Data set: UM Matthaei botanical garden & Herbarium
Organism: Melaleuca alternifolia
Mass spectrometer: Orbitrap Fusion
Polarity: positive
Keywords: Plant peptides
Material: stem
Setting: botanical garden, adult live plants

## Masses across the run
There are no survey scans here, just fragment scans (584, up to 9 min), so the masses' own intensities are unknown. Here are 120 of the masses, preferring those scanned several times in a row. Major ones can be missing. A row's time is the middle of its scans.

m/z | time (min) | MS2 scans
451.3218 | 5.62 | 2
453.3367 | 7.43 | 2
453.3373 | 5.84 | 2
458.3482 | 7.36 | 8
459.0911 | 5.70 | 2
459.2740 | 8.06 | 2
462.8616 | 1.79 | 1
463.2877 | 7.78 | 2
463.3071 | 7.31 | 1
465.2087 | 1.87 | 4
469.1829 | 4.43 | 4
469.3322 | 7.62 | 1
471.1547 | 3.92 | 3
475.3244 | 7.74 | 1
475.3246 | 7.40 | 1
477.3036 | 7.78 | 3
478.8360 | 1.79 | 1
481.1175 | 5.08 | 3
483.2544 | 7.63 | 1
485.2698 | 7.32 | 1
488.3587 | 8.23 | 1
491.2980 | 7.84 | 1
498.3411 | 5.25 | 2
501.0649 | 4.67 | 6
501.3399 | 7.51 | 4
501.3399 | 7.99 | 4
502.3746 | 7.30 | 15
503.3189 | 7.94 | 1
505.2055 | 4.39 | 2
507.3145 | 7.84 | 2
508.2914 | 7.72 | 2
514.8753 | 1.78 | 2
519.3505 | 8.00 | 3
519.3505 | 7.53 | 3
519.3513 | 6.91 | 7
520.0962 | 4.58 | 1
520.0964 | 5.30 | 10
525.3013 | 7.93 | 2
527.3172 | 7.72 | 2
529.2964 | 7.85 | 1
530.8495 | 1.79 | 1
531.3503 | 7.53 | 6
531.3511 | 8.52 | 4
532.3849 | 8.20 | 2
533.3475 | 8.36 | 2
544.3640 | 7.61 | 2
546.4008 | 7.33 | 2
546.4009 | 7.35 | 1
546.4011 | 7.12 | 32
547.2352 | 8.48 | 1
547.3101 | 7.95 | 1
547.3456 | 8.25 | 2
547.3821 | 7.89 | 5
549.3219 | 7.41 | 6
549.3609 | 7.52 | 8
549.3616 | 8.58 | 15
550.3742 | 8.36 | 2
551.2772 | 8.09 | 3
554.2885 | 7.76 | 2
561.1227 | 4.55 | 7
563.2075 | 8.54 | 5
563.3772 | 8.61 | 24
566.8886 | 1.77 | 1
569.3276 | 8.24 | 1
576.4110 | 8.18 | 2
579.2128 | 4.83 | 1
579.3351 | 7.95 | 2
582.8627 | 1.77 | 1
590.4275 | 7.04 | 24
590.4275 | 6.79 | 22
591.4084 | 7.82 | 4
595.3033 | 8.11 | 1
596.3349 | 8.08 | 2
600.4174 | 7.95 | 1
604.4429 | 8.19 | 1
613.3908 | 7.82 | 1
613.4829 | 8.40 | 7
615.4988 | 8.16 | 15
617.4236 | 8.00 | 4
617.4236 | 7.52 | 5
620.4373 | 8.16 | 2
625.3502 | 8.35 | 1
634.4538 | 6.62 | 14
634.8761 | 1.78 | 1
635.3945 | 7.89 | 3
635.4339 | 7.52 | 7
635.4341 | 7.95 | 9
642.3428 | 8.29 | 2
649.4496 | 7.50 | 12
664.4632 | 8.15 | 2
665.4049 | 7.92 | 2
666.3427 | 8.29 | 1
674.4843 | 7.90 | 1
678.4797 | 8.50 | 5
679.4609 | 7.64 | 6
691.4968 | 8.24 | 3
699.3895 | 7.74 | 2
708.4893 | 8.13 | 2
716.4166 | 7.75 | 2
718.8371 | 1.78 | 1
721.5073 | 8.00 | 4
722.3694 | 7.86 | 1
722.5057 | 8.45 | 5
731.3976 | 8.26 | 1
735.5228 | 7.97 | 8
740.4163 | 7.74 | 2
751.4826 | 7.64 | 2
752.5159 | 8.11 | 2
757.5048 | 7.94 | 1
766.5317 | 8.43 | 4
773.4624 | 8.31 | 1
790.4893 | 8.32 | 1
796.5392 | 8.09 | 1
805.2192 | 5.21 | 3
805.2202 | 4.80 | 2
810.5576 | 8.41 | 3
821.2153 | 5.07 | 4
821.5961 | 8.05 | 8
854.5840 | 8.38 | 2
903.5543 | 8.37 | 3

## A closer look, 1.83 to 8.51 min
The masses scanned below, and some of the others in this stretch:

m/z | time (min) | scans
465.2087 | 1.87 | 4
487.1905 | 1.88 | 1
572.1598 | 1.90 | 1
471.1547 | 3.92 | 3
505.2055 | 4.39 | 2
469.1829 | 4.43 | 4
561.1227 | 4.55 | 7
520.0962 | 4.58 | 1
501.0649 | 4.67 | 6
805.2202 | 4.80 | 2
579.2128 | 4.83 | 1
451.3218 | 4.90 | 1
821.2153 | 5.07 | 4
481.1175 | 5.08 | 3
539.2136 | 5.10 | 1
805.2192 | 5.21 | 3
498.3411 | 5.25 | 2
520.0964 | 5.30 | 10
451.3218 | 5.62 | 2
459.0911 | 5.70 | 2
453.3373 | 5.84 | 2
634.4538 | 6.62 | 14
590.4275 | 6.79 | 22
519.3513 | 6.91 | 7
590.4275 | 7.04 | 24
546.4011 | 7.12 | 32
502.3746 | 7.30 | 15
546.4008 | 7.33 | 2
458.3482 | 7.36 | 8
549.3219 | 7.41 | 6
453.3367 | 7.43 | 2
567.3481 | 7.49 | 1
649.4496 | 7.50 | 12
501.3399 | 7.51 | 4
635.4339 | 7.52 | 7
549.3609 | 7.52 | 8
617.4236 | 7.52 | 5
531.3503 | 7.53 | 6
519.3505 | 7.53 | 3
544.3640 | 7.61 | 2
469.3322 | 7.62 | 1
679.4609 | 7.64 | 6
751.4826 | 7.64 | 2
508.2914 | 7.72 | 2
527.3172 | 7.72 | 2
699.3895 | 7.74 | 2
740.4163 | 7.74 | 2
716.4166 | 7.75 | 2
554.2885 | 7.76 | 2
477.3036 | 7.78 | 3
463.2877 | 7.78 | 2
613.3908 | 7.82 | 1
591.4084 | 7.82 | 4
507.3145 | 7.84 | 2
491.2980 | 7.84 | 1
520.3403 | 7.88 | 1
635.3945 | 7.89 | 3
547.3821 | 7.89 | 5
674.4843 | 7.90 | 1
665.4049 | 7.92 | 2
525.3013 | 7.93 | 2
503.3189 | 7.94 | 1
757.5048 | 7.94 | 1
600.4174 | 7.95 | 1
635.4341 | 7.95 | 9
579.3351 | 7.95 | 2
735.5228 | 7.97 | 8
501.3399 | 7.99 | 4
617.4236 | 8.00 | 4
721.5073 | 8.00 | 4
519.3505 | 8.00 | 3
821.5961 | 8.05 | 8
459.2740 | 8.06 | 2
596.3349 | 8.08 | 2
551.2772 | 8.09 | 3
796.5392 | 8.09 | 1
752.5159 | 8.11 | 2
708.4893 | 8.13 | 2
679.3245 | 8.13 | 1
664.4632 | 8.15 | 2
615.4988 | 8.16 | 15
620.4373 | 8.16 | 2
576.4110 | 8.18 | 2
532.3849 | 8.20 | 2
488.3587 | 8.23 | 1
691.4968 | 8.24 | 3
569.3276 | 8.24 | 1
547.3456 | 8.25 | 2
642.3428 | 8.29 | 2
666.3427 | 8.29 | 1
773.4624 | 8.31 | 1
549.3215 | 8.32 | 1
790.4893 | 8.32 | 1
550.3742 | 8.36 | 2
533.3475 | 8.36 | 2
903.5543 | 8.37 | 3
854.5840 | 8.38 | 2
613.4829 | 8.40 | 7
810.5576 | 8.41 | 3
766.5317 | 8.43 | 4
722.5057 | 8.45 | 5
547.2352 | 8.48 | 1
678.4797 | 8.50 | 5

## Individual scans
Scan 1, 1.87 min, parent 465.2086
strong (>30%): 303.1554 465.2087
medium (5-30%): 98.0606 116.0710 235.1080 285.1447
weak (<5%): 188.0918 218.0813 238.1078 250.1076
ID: [M+H]+ of C19H32N2O11; a weak lead is COC1=C(NC(CCC(N)=O)COC2OC(CO)C(O)C(O)C2O)CC(O)(CO)CC1=O or something close to it.
Peaks:
- 465.2087 precursor
- 303.1554 C13H23N2O6+
- 285.1447 C13H21N2O5+
- 250.1076 C13H16NO4+
- 235.1080 C12H15N2O3+
- 116.0710 C5H10NO2+
- 98.0606 C5H8NO+
Possible structures for C19H32N2O11 [M+H]+ (probability):
- COC1=C(NC(CCC(N)=O)COC2OC(CO)C(O)C(O)C2O)CC(O)(CO)CC1=O 38%
- COC1=C(NC(CCC(N)=O)COC2C(CO)OC(O)C(O)C2O)CC(O)(CO)CC1=O 18%
- COC1=C(NC(CO)CCC(N)=O)CC(CO)(OC2C(CO)OC(O)C(O)C2O)CC1=O 3%
- something else 41%

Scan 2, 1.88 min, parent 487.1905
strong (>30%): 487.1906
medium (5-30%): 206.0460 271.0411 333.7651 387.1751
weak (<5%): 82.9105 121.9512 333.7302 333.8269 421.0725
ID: Appears at about the same time as scan 1, and the two masses fit one molecule, C19H32N2O11, as [M+H]+ there and [M+Na]+ here. That would make the ion C19H32N2NaO11+.

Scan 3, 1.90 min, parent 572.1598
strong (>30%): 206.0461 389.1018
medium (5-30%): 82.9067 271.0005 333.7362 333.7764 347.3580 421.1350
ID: Tentative composition C22H31NNaO15+. Another ion of the same compound would help confirm this.

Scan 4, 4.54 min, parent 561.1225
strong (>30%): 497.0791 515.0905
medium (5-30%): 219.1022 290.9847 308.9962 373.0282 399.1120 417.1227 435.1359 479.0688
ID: Tentative composition C26H25O14+. A better scan would help confirm this. Some main peaks are unassigned, so the spectrum may be mixed.

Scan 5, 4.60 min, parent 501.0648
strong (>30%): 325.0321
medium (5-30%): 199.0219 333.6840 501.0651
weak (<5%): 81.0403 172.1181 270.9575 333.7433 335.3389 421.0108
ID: Ion C21H18NaO13+, likely [M+Na]+ of C21H18O13; structure open.
Peaks:
- 501.0651 precursor
- 325.0321 C15H10NaO7+
- 199.0219 C6H8NaO6+

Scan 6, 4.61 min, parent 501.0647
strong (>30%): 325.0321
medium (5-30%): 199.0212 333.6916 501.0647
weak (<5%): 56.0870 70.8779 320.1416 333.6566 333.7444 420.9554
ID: Ion C21H18NaO13+, likely [M+Na]+ of C21H18O13; structure open.
Peaks:
- 501.0647 precursor
- 325.0321 C15H10NaO7+
- 199.0212 C6H8NaO6+

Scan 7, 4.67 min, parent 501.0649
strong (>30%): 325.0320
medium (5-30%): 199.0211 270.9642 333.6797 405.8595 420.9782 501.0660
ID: Ion C21H18NaO13+, likely [M+Na]+ of C21H18O13; structure open.
Peaks:
- 501.0660 precursor
- 325.0320 C15H10NaO7+
- 199.0211 C6H8NaO6+

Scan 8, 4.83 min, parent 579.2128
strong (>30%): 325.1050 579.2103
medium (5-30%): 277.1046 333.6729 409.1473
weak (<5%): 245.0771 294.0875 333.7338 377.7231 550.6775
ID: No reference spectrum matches. Candidate ion formulas, none certain: C34H31N2O7+ 0.13.

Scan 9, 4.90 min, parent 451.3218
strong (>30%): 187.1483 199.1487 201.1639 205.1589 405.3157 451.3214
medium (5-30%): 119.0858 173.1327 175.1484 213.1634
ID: Ion formula C30H43O3+; adduct and structure open. Class: Prenol lipids.
Peaks:
- 451.3214 precursor
- 405.3157 C29H41O+ (CH2O2 lost)
- 213.1634 C16H21+
- 205.1589 C14H21O+
- 201.1639 C15H21+
- 199.1487 C15H19+
- 187.1483 C14H19+
- 175.1484 C13H19+
- 173.1327 C13H17+
- 119.0858 C9H11+

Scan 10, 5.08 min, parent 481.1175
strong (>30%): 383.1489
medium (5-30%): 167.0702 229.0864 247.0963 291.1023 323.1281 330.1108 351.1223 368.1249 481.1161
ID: Ion formula C22H25O10S+; adduct and structure open.
Peaks:
- 481.1161 precursor
- 383.1489 C22H23O6+ (H2O4S lost)
- 368.1249 C21H20O6+•
- 351.1223 C21H19O5+
- 330.1108 C18H18O6+•
- 323.1281 C20H19O4+
- 291.1023 C19H15O3+
- 247.0963 C14H15O4+
- 229.0864 C14H13O3+
- 167.0702 C9H11O3+

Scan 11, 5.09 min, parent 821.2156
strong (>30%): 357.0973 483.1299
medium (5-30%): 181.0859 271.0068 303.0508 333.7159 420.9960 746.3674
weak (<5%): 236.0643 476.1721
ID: Tentative composition C37H41O21+.
Peaks:
- 483.1299 C25H23O10+
- 357.0973 C19H17O7+
- 303.0508 C15H11O7+
- 181.0859 C10H13O3+

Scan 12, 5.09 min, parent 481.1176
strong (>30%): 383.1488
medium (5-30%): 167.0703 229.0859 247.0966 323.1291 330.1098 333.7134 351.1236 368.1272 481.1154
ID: Ion formula C22H25O10S+; adduct and structure open.
Peaks:
- 481.1154 precursor
- 383.1488 C22H23O6+ (H2O4S lost)
- 368.1272 C21H20O6+•
- 351.1236 C21H19O5+
- 330.1098 C18H18O6+•
- 323.1291 C20H19O4+
- 247.0966 C14H15O4+
- 229.0859 C14H13O3+
- 167.0703 C9H11O3+

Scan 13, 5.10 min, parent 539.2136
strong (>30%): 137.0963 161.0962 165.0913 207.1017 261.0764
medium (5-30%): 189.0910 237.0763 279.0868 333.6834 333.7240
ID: Ion formula C26H35O12+; adduct and structure open. A better scan would help confirm this.
Peaks:
- 279.0868 C14H15O6+
- 261.0764 C14H13O5+
- 237.0763 C12H13O5+
- 207.1017 C12H15O3+
- 189.0910 C12H13O2+
- 165.0913 C10H13O2+
- 161.0962 C11H13O+
- 137.0963 C9H13O+

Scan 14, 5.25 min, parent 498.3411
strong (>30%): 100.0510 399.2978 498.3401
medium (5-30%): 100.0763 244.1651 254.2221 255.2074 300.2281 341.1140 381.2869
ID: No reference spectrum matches. Formula: undetermined. Low-mass fragments fit 100.0763 C5H10NO+.

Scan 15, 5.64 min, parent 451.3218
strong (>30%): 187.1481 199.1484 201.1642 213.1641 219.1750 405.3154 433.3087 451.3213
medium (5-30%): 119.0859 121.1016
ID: Ion formula C30H43O3+; adduct and structure open. Class: Prenol lipids.
Peaks:
- 451.3213 precursor
- 433.3087 C30H41O2+ (H2O lost)
- 405.3154 C29H41O+ (CH2O2 lost)
- 219.1750 C15H23O+
- 213.1641 C16H21+
- 201.1642 C15H21+
- 199.1484 C15H19+
- 187.1481 C14H19+
- 121.1016 C9H13+
- 119.0859 C9H11+

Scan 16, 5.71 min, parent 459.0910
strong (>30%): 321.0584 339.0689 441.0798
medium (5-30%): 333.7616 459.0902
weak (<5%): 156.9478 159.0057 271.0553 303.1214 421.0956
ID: Ion C20H20NaO11+, likely [M+Na]+ of C20H20O11; structure open.
Peaks:
- 459.0902 precursor
- 441.0798 C20H18NaO10+ (H2O lost)
- 339.0689 C13H16NaO9+
- 321.0584 C13H14NaO8+

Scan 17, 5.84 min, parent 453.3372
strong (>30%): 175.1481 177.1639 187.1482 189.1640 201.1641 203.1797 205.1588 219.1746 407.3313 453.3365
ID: Ion formula C30H45O3+; adduct and structure open. Class: Prenol lipids.
Peaks:
- 453.3365 precursor
- 407.3313 C29H43O+ (CH2O2 lost)
- 219.1746 C15H23O+
- 205.1588 C14H21O+
- 203.1797 C15H23+
- 201.1641 C15H21+
- 189.1640 C14H21+
- 187.1482 C14H19+
- 177.1639 C13H21+
- 175.1481 C13H19+

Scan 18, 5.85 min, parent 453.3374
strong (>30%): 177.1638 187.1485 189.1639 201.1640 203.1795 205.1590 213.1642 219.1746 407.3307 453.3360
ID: Ion formula C30H45O3+; adduct and structure open. Class: Prenol lipids.
Peaks:
- 453.3360 precursor
- 407.3307 C29H43O+ (CH2O2 lost)
- 219.1746 C15H23O+
- 213.1642 C16H21+
- 205.1590 C14H21O+
- 203.1795 C15H23+
- 201.1640 C15H21+
- 189.1639 C14H21+
- 187.1485 C14H19+
- 177.1638 C13H21+

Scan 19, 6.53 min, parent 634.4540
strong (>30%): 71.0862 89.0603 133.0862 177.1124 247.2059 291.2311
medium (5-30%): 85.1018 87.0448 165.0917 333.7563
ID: [M+NH4]+ of C33H60O10. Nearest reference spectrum Nonoxynol-9, CCCCCCCCCc1ccc(OCCOCCOCCOCCOCCOCCOCCOCCOCCO)cc1; the fit is partial, so an isomer is as likely. Belongs to Benzenoids > Phenol ethers.
Peaks:
- 291.2311 C19H31O2+
- 247.2059 C17H27O+
- 177.1124 C8H17O4+
- 165.0917 C10H13O2+
- 133.0862 C6H13O3+
- 89.0603 C4H9O2+
- 87.0448 C4H7O2+
- 85.1018 C6H13+
- 71.0862 C5H11+

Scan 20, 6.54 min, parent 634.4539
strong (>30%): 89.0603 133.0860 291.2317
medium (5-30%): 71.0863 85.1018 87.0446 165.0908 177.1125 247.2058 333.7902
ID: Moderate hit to Nonoxynol-9, CCCCCCCCCc1ccc(OCCOCCOCCOCCOCCOCCOCCOCCOCCO)cc1; C33H60O10 as [M+NH4]+. The formula is firmer than the structure. Compound class: Phenol ethers.
Peaks:
- 291.2317 C19H31O2+
- 247.2058 C17H27O+
- 177.1125 C8H17O4+
- 165.0908 C10H13O2+
- 133.0860 C6H13O3+
- 89.0603 C4H9O2+
- 87.0446 C4H7O2+
- 85.1018 C6H13+
- 71.0863 C5H11+

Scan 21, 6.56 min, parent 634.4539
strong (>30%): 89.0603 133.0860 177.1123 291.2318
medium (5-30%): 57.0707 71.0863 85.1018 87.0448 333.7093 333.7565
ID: Level 3: C33H60O10 | [M+NH4]+ | Nonoxynol-9 or isomer | CCCCCCCCCc1ccc(OCCOCCOCCOCCOCCOCCOCCOCCOCCO)cc1. Compound class: Benzenoids / Phenol ethers.
Peaks:
- 291.2318 C19H31O2+
- 177.1123 C8H17O4+
- 133.0860 C6H13O3+
- 89.0603 C4H9O2+
- 87.0448 C4H7O2+
- 85.1018 C6H13+
- 71.0863 C5H11+
- 57.0707 C4H9+

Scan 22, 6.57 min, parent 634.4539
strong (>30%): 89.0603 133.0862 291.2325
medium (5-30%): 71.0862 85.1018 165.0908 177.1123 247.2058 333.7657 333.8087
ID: Formula C33H60O10, ion [M+NH4]+. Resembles Nonoxynol-9 (CCCCCCCCCc1ccc(OCCOCCOCCOCCOCCOCCOCCOCCOCCO)cc1) but not peak for peak; possibly an isomer. Compound class: Phenol ethers.
Peaks:
- 291.2325 C19H31O2+
- 247.2058 C17H27O+
- 177.1123 C8H17O4+
- 165.0908 C10H13O2+
- 133.0862 C6H13O3+
- 89.0603 C4H9O2+
- 85.1018 C6H13+
- 71.0862 C5H11+

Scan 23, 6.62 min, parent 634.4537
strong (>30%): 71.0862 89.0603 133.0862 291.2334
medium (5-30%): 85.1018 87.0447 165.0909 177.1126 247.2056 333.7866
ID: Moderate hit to Nonoxynol-9, CCCCCCCCCc1ccc(OCCOCCOCCOCCOCCOCCOCCOCCOCCO)cc1; C33H60O10 as [M+NH4]+. The formula is firmer than the structure. Belongs to Benzenoids / Phenol ethers.
Peaks:
- 291.2334 C19H31O2+
- 247.2056 C17H27O+
- 177.1126 C8H17O4+
- 165.0909 C10H13O2+
- 133.0862 C6H13O3+
- 89.0603 C4H9O2+
- 87.0447 C4H7O2+
- 85.1018 C6H13+
- 71.0862 C5H11+

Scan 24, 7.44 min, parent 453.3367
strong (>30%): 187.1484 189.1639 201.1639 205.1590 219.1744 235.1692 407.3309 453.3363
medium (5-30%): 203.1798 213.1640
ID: Ion formula C30H45O3+; adduct and structure open. Class: Prenol lipids.
Peaks:
- 453.3363 precursor
- 407.3309 C29H43O+ (CH2O2 lost)
- 235.1692 C15H23O2+
- 219.1744 C15H23O+
- 213.1640 C16H21+
- 205.1590 C14H21O+
- 203.1798 C15H23+
- 201.1639 C15H21+
- 189.1639 C14H21+
- 187.1484 C14H19+

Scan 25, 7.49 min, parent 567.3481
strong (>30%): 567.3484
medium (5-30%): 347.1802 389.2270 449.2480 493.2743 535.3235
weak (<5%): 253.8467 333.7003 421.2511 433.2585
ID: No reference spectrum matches. Candidate ion formulas, none certain: C38H47O4+ 0.22; C26H51N2O11+ 0.17. Neutral losses: CH4O to 535.3235.

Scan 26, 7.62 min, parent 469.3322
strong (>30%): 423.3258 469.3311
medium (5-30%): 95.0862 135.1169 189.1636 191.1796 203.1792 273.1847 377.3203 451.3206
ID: Ion formula C30H45O4+; adduct and structure open.
Peaks:
- 469.3311 precursor
- 451.3206 C30H43O3+ (H2O lost)
- 423.3258 C29H43O2+ (CH2O2 lost)
- 377.3203 C28H41+ (C2H4O4 lost)
- 273.1847 C18H25O2+
- 203.1792 C15H23+
- 191.1796 C14H23+
- 189.1636 C14H21+
- 135.1169 C10H15+
- 95.0862 C7H11+

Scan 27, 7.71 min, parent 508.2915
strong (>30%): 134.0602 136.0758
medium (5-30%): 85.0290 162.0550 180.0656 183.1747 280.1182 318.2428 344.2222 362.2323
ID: Ion C27H42NO8+, likely [M+H]+ of C27H41NO8; structure open.
Peaks:
- 362.2323 C21H32NO4+
- 344.2222 C21H30NO3+
- 318.2428 C20H32NO2+
- 280.1182 C14H18NO5+
- 183.1747 C12H23O+
- 180.0656 C9H10NO3+
- 162.0550 C9H8NO2+
- 136.0758 C8H10NO+
- 134.0602 C8H8NO+
- 85.0290 C4H5O2+
Possible structures for C27H41NO8 [M+H]+ (probability):
- CCCCCCCCCCCC(=O)NC(=Cc1ccc(OC2OC(C)C(O)C(O)C2O)cc1)C(=O)O (in silico) 19%
- something else 81%

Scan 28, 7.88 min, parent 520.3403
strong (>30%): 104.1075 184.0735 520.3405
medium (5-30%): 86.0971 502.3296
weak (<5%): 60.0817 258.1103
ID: Lipid: LPC 18:2 (C26H50NO7P, [M+H]+).
Peaks:
- 520.3405 precursor
- 502.3296 C26H49NO6P+ (H2O lost)
- 184.0735 C5H15NO4P+
- 104.1075 C5H14NO+
- 86.0971 C5H12N+

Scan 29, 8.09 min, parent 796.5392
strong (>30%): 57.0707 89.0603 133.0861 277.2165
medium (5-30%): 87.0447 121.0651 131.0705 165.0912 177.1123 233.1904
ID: Ion C40H78NO14+, likely [M+NH4]+ of C40H74O14; structure open. Class: Benzene and substituted derivatives.
Peaks:
- 277.2165 C18H29O2+
- 233.1904 C16H25O+
- 177.1123 C8H17O4+
- 165.0912 C10H13O2+
- 133.0861 C6H13O3+
- 131.0705 C6H11O3+
- 121.0651 C8H9O+
- 89.0603 C4H9O2+
- 87.0447 C4H7O2+
- 57.0707 C4H9+
Possible structures for C40H74O14 [M+NH4]+ (probability):
- Triton X-100.13, CC(C)(C)CC(C)(C)c1ccc(OCCOCCOCCOCCOCCOCCOCCOCCOCCOCCOCCOCCOCCO)cc1 48%
- CCCCCCCCc1ccc(OCCOCCOCCOCCOCCOCCOCCOCCOCCOCCOCCOCCOCCO)cc1 15%
- something else 37%

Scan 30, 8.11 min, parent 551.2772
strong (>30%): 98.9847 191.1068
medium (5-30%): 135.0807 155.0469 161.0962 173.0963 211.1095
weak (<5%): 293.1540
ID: Ion formula C29H44O8P+; adduct and structure open.
Peaks:
- 211.1095 C8H20O4P+
- 191.1068 C12H15O2+
- 173.0963 C12H13O+
- 161.0962 C11H13O+
- 155.0469 C4H12O4P+
- 135.0807 C9H11O+
- 98.9847 H4O4P+

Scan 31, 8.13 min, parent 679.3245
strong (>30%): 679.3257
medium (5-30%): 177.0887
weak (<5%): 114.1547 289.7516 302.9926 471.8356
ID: Tentative composition C40H48NaO8+.

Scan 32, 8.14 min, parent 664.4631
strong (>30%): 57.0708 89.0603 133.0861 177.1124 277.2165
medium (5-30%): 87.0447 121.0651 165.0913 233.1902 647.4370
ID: Level 3: related to the [M+NH4]+ ion of Nonoxynol-9, CCCCCCCCCc1ccc(OCCOCCOCCOCCOCCOCCOCCOCCOCCO)cc1, with +CH2O (+30.0106 Da). That gives C34H62O11 ([M+NH4]+). The link is tentative.
Peaks:
- 647.4370 C34H63O11+ (NH3 lost)
- 277.2165 C18H29O2+
- 177.1124 C8H17O4+
- 165.0913 C10H13O2+
- 133.0861 C6H13O3+
- 121.0651 C8H9O+
- 89.0603 C4H9O2+
- 87.0447 C4H7O2+
- 57.0708 C4H9+

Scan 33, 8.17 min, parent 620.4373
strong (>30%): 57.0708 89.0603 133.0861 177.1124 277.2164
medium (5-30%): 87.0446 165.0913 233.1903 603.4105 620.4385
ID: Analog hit: Nonoxynol-9 | CCCCCCCCCc1ccc(OCCOCCOCCOCCOCCOCCOCCOCCOCCO)cc1 | [M+NH4]+ | delta -14.0157 | -CH2. Ion C32H62NO10+, neutral C32H58O10. Reads as one CH2 fewer (demethylated form or lower homolog). Treat the relationship as a lead only.
Peaks:
- 620.4385 precursor
- 603.4105 C32H59O10+ (NH3 lost)
- 277.2164 C18H29O2+
- 233.1903 C16H25O+
- 177.1124 C8H17O4+
- 165.0913 C10H13O2+
- 133.0861 C6H13O3+
- 89.0603 C4H9O2+
- 87.0446 C4H7O2+
- 57.0708 C4H9+

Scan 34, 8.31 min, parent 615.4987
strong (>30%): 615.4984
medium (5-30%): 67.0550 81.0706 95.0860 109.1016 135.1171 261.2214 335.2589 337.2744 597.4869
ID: Ion formula C39H67O5+; adduct and structure open. Class: Glycerolipids.
Peaks:
- 615.4984 precursor
- 597.4869 C39H65O4+ (H2O lost)
- 337.2744 C21H37O3+
- 335.2589 C21H35O3+
- 261.2214 C18H29O+
- 135.1171 C10H15+
- 109.1016 C8H13+
- 95.0860 C7H11+
- 81.0706 C6H9+
- 67.0550 C5H7+

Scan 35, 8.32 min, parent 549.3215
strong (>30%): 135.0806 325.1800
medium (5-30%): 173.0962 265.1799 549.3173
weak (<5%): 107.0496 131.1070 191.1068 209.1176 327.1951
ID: Tentative composition C34H45O6+.
Peaks:
- 549.3173 precursor
- 327.1951 C21H27O3+
- 325.1800 C21H25O3+
- 265.1799 C16H25O3+
- 209.1176 C12H17O3+
- 191.1068 C12H15O2+
- 173.0962 C12H13O+
- 135.0806 C9H11O+

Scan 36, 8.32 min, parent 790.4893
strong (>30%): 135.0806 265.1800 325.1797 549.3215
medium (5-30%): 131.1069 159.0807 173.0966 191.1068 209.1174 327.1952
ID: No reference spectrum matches. Formula: undetermined. Low-mass fragments fit 135.0806 C9H11O+, 131.1069 C7H15O2+.

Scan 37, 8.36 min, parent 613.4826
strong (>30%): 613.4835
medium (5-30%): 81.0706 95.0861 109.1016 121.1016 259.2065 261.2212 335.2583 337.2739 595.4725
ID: Ion C39H65O5+, likely [M+H]+ of C39H64O5; structure open. Class: Glycerolipids.
Peaks:
- 613.4835 precursor
- 595.4725 C39H63O4+ (H2O lost)
- 337.2739 C21H37O3+
- 335.2583 C21H35O3+
- 261.2212 C18H29O+
- 259.2065 C18H27O+
- 121.1016 C9H13+
- 109.1016 C8H13+
- 95.0861 C7H11+
- 81.0706 C6H9+

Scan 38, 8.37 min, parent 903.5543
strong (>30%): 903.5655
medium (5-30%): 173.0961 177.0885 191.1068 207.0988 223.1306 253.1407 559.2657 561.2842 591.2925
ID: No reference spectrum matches. Formula: undetermined.

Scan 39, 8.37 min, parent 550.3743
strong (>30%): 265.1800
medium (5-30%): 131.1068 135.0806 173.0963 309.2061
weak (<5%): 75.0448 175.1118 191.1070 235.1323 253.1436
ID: Tentatively CCCCOCCOCC(O)COc1ccc(C(C)(C)c2ccc(OCC(O)COCCCC)cc2)cc1 (C31H48O7, [M+NH4]+). Class: Benzene and substituted derivatives.
Peaks:
- 309.2061 C18H29O4+
- 265.1800 C16H25O3+
- 173.0963 C12H13O+
- 135.0806 C9H11O+
- 131.1068 C7H15O2+
Possible structures for C31H48O7 [M+NH4]+ (probability):
- CCCCOCCOCC(O)COc1ccc(C(C)(C)c2ccc(OCC(O)COCCCC)cc2)cc1 65%
- CC(C)COCCOCC(O)COc1ccc(C(C)(C)c2ccc(OCC(O)COCC(C)C)cc2)cc1 (in silico) 3%
- something else 32%

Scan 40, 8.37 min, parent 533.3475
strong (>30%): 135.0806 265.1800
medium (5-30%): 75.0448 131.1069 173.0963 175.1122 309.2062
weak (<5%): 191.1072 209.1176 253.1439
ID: Comes out with scan 39, and the two masses fit one molecule, C31H48O7, as [M+NH4]+ there and [M+H]+ here. Likely CCCCOCCOCC(O)COc1ccc(C(C)(C)c2ccc(OCC(O)COCCCC)cc2)cc1 (C31H48O7, [M+H]+). Class: Benzene and substituted derivatives.
Peaks:
- 309.2062 C18H29O4+ (*C(C)(C)c1ccc(OCC(O)COCCOCCCC)cc1)
- 265.1800 C16H25O3+ (*C(C)(C)c1ccc(OCC(O)COCCCC)cc1)
- 253.1439 C14H21O4+
- 175.1122 C12H15O+
- 173.0963 C12H13O+
- 135.0806 C9H11O+
- 131.1069 C7H15O2+
- 75.0448 C3H7O2+
Possible structures for C31H48O7 [M+H]+ (probability):
- CCCCOCCOCC(O)COc1ccc(C(C)(C)c2ccc(OCC(O)COCCCC)cc2)cc1 74%
- something else 26%

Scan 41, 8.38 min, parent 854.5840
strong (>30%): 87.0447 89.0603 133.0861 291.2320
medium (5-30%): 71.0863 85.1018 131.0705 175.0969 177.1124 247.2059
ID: [M+NH4]+ of C43H80O15; a weak lead is CCCCCCCCCc1ccc(OCCOCCOCCOCCOCCOCCOCCOCCOCCOCCOCCOCCOCCOCCO)cc1 or something close to it. Class: Phenol ethers.
Peaks:
- 291.2320 C19H31O2+
- 247.2059 C17H27O+
- 177.1124 C8H17O4+
- 175.0969 C8H15O4+
- 133.0861 C6H13O3+
- 131.0705 C6H11O3+
- 89.0603 C4H9O2+
- 87.0447 C4H7O2+
- 85.1018 C6H13+
- 71.0863 C5H11+
Possible structures for C43H80O15 [M+NH4]+ (probability):
- CCCCCCCCCc1ccc(OCCOCCOCCOCCOCCOCCOCCOCCOCCOCCOCCOCCOCCOCCO)cc1 33%
- CCC(C)CCC(CC)c1ccc(OCCOCCOCCOCCOCCOCCOCCOCCOCCOCCOCCOCCOCCOCCO)cc1 6%
- CCCCCCC(C)(C)c1ccc(OCCOCCOCCOCCOCCOCCOCCOCCOCCOCCOCCOCCOCCOCCO)cc1 4%
- something else 57%

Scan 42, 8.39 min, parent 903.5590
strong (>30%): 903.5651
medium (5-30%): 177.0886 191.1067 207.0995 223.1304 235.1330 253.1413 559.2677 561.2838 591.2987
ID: Tentative composition C55H75N4O7+. A better scan would help confirm this.
Peaks:
- 903.5651 precursor
- 591.2987 C36H39N4O4+
- 559.2677 C34H39O7+
- 253.1413 C12H19N3O3+•
- 235.1330 C14H19O3+
- 207.0995 C10H13N3O2+•
- 191.1067 C12H15O2+

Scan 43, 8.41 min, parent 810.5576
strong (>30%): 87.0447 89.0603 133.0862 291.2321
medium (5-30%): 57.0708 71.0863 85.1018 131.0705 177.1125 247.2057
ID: [M+NH4]+ of C41H76O14; a weak lead is CCCCCCCCCc1ccc(OCCOCCOCCOCCOCCOCCOCCOCCOCCOCCOCCOCCOCCO)cc1 or something close to it.
Peaks:
- 291.2321 C19H31O2+
- 247.2057 C17H27O+
- 177.1125 C8H17O4+
- 133.0862 C6H13O3+
- 131.0705 C6H11O3+
- 89.0603 C4H9O2+
- 87.0447 C4H7O2+
- 85.1018 C6H13+
- 71.0863 C5H11+
- 57.0708 C4H9+
Possible structures for C41H76O14 [M+NH4]+ (probability):
- CCCCCCCCCc1ccc(OCCOCCOCCOCCOCCOCCOCCOCCOCCOCCOCCOCCOCCO)cc1 23%
- CCCCCCC(C)(C)c1ccc(OCCOCCOCCOCCOCCOCCOCCOCCOCCOCCOCCOCCOCCO)cc1 5%
- CCC(C)CCC(CC)c1ccc(OCCOCCOCCOCCOCCOCCOCCOCCOCCOCCOCCOCCOCCO)cc1 5%
- CCCCCC(C)(CC)c1ccc(OCCOCCOCCOCCOCCOCCOCCOCCOCCOCCOCCOCCOCCO)cc1 3%
- something else 64%

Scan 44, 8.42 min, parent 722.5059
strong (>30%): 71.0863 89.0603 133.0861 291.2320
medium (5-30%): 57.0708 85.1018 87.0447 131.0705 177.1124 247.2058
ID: [M+NH4]+ of C37H68O12; a weak lead is CCCCCCCCCc1ccc(OCCOCCOCCOCCOCCOCCOCCOCCOCCOCCOCCO)cc1 or something close to it. Class: Phenol ethers.
Peaks:
- 291.2320 C19H31O2+
- 247.2058 C17H27O+
- 177.1124 C8H17O4+
- 133.0861 C6H13O3+
- 131.0705 C6H11O3+
- 89.0603 C4H9O2+
- 87.0447 C4H7O2+
- 85.1018 C6H13+
- 71.0863 C5H11+
- 57.0708 C4H9+
Possible structures for C37H68O12 [M+NH4]+ (probability):
- CCCCCCCCCc1ccc(OCCOCCOCCOCCOCCOCCOCCOCCOCCOCCOCCO)cc1 37%
- CCCCCCC(C)(C)c1ccc(OCCOCCOCCOCCOCCOCCOCCOCCOCCOCCOCCO)cc1 11%
- CCC(C)CCC(CC)c1ccc(OCCOCCOCCOCCOCCOCCOCCOCCOCCOCCOCCO)cc1 6%
- something else 46%

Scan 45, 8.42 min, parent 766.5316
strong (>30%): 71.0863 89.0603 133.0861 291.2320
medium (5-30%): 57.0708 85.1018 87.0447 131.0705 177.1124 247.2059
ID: [M+NH4]+ of C39H72O13; a weak lead is CCCCCCCCCc1ccc(OCCOCCOCCOCCOCCOCCOCCOCCOCCOCCOCCOCCO)cc1 or something close to it.
Peaks:
- 291.2320 C19H31O2+
- 247.2059 C17H27O+
- 177.1124 C8H17O4+
- 133.0861 C6H13O3+
- 131.0705 C6H11O3+
- 89.0603 C4H9O2+
- 87.0447 C4H7O2+
- 85.1018 C6H13+
- 71.0863 C5H11+
- 57.0708 C4H9+
Possible structures for C39H72O13 [M+NH4]+ (probability):
- CCCCCCCCCc1ccc(OCCOCCOCCOCCOCCOCCOCCOCCOCCOCCOCCOCCO)cc1 33%
- CCCCCCC(C)(C)c1ccc(OCCOCCOCCOCCOCCOCCOCCOCCOCCOCCOCCOCCO)cc1 4%
- something else 63%

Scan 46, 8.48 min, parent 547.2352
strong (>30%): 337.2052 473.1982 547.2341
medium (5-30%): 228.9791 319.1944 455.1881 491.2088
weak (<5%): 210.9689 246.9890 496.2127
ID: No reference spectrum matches. Candidate ion formulas, none certain: C27H40NaO8S+ 0.10.

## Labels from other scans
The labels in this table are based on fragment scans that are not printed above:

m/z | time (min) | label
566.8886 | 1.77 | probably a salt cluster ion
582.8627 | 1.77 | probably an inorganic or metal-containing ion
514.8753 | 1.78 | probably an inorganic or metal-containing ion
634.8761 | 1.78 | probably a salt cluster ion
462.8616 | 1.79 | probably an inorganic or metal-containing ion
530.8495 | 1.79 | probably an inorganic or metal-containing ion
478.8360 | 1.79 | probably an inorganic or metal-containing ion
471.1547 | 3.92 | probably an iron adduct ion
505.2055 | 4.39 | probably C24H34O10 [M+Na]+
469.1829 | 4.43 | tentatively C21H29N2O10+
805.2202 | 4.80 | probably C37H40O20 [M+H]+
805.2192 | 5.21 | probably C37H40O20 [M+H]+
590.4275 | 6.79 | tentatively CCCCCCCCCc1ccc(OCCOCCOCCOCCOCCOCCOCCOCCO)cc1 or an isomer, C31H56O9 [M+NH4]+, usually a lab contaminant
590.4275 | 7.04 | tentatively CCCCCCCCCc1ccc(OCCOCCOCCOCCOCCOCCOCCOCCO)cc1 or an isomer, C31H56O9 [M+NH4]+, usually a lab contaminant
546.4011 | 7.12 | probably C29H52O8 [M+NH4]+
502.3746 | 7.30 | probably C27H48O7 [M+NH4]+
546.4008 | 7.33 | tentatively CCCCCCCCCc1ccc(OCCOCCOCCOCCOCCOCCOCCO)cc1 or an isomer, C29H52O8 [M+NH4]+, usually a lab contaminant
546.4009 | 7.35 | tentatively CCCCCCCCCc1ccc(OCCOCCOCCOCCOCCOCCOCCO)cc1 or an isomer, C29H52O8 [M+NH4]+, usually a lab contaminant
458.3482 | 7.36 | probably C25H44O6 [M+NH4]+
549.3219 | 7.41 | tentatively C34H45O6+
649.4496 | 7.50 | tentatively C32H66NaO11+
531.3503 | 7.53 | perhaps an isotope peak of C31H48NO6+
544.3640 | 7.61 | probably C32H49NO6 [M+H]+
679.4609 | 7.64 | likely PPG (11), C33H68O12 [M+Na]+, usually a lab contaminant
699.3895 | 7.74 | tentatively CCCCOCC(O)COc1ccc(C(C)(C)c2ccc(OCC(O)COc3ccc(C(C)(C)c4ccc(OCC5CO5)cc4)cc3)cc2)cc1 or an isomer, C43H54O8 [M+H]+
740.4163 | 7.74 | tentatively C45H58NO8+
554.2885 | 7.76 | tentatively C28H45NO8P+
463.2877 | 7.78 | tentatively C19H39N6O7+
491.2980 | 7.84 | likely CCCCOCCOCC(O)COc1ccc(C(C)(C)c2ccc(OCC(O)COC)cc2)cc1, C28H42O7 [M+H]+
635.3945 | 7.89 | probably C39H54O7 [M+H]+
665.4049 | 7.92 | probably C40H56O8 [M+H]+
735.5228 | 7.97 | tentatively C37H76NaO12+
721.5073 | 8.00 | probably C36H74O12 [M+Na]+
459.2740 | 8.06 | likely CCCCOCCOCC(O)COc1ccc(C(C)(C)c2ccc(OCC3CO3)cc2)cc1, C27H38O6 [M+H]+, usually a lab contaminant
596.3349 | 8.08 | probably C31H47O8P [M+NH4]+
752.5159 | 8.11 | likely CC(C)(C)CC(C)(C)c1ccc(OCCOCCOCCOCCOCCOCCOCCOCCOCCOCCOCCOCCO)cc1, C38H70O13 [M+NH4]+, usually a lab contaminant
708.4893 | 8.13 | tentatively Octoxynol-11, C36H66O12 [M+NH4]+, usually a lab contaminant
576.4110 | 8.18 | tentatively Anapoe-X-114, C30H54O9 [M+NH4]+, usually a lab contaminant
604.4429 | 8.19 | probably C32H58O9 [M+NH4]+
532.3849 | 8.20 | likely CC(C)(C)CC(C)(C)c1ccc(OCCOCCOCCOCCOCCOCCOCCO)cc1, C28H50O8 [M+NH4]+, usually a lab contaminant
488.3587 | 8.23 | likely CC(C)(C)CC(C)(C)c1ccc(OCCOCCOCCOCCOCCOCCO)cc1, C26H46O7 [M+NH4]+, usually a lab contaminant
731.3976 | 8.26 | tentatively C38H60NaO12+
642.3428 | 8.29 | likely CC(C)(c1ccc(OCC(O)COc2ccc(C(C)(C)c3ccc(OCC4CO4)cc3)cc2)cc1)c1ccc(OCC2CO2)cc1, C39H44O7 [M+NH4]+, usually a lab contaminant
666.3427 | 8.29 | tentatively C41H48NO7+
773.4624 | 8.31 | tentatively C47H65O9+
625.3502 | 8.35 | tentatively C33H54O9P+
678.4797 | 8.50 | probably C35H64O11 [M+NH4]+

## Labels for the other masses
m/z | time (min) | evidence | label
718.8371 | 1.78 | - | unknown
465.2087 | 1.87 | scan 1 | tentatively COC1=C(NC(CCC(N)=O)COC2OC(CO)C(O)C(O)C2O)CC(O)(CO)CC1=O or an isomer, C19H32N2O11 [M+H]+
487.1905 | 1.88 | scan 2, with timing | probably [M+Na]+ of the molecule that gives 465.2087 (C19H32N2O11)
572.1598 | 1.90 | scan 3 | tentatively C22H31NNaO15+
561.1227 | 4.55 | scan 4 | tentatively C26H25O14+ (the spectrum may be mixed)
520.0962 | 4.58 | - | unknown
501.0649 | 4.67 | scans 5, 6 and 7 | probably C21H18O13 [M+Na]+
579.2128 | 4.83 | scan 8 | unknown
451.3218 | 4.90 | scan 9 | C30H43O3+
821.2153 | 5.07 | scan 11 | tentatively C37H41O21+
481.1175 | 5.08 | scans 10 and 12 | C22H25O10S+
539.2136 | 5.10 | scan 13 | probably C26H35O12+
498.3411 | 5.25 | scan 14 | unknown
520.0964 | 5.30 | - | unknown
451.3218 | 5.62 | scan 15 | C30H43O3+
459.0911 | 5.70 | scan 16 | probably C20H20O11 [M+Na]+
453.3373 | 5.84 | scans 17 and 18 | C30H45O3+
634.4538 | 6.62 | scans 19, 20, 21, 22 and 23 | tentatively Nonoxynol-9 or an isomer, C33H60O10 [M+NH4]+, usually a lab contaminant
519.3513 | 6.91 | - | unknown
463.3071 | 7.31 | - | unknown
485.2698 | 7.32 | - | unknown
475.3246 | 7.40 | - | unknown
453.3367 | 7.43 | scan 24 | C30H45O3+
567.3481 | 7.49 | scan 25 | unknown
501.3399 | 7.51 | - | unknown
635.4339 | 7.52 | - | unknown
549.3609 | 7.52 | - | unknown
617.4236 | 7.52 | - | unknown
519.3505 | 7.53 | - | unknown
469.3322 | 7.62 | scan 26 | C30H45O4+
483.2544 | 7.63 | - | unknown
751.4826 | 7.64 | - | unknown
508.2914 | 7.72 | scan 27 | probably C27H41NO8 [M+H]+
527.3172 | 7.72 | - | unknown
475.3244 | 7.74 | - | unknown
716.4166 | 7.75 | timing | probably [M+NH4]+ of the molecule that gives 699.3895 (C43H54O8)
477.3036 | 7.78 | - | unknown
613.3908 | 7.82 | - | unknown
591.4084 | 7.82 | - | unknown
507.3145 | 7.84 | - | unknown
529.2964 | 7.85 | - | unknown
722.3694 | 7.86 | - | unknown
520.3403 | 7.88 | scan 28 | LPC 18:2, C26H50NO7P [M+H]+
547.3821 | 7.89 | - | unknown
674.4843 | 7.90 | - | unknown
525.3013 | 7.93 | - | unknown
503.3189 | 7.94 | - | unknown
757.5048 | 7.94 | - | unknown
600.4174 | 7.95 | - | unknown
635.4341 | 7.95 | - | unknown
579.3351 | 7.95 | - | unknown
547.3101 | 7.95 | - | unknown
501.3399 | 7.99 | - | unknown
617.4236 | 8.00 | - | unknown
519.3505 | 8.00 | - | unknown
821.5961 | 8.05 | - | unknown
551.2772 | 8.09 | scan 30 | C29H44O8P+
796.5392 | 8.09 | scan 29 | probably C40H74O14 [M+NH4]+, in a PEG-type series, so probably a contaminant
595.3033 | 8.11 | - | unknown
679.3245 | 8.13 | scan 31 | tentatively C40H48NaO8+
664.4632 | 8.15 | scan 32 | probably C34H62O11 [M+NH4]+, in a PEG-type series, so probably a contaminant
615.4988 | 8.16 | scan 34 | C39H67O5+
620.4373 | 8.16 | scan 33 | probably C32H58O10 [M+NH4]+, in a PEG-type series, so probably a contaminant
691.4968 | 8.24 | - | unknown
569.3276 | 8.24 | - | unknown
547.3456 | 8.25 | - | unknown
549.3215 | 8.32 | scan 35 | tentatively C34H45O6+
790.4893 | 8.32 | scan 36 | unknown
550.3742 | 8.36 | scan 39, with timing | probably [M+NH4]+ of the molecule that gives 533.3475 (C31H48O7), usually a lab contaminant
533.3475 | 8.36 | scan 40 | likely CCCCOCCOCC(O)COc1ccc(C(C)(C)c2ccc(OCC(O)COCCCC)cc2)cc1, C31H48O7 [M+H]+, usually a lab contaminant
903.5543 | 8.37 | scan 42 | tentatively C55H75N4O7+
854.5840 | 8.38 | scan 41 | tentatively CCCCCCCCCc1ccc(OCCOCCOCCOCCOCCOCCOCCOCCOCCOCCOCCOCCOCCOCCO)cc1 or an isomer, C43H80O15 [M+NH4]+, usually a lab contaminant
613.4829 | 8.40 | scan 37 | probably C39H64O5 [M+H]+
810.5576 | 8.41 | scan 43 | tentatively CCCCCCCCCc1ccc(OCCOCCOCCOCCOCCOCCOCCOCCOCCOCCOCCOCCOCCO)cc1 or an isomer, C41H76O14 [M+NH4]+, usually a lab contaminant
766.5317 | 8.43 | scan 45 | tentatively CCCCCCCCCc1ccc(OCCOCCOCCOCCOCCOCCOCCOCCOCCOCCOCCOCCO)cc1 or an isomer, C39H72O13 [M+NH4]+, usually a lab contaminant
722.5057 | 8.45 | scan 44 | tentatively CCCCCCCCCc1ccc(OCCOCCOCCOCCOCCOCCOCCOCCOCCOCCOCCO)cc1 or an isomer, C37H68O12 [M+NH4]+, usually a lab contaminant
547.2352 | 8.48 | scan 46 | unknown
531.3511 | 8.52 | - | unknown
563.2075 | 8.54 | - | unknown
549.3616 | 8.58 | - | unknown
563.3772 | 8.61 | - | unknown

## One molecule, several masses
- At 1.87 min, 2 masses probably come from one molecule, tentatively COC1=C(NC(CCC(N)=O)COC2OC(CO)C(O)C(O)C2O)CC(O)(CO)CC1=O or an isomer (C19H32N2O11): 465.2087 [M+H]+ and 487.1905 [M+Na]+.
- At 7.74 min, 2 masses probably come from one molecule, tentatively CCCCOCC(O)COc1ccc(C(C)(C)c2ccc(OCC(O)COc3ccc(C(C)(C)c4ccc(OCC5CO5)cc4)cc3)cc2)cc1 or an isomer (C43H54O8): 699.3895 [M+H]+ and 716.4166 [M+NH4]+.
- At 8.36 min, 2 masses probably come from one molecule, likely CCCCOCCOCC(O)COc1ccc(C(C)(C)c2ccc(OCC(O)COCCCC)cc2)cc1 (C31H48O7), usually a lab contaminant: 533.3475 [M+H]+ and 550.3742 [M+NH4]+.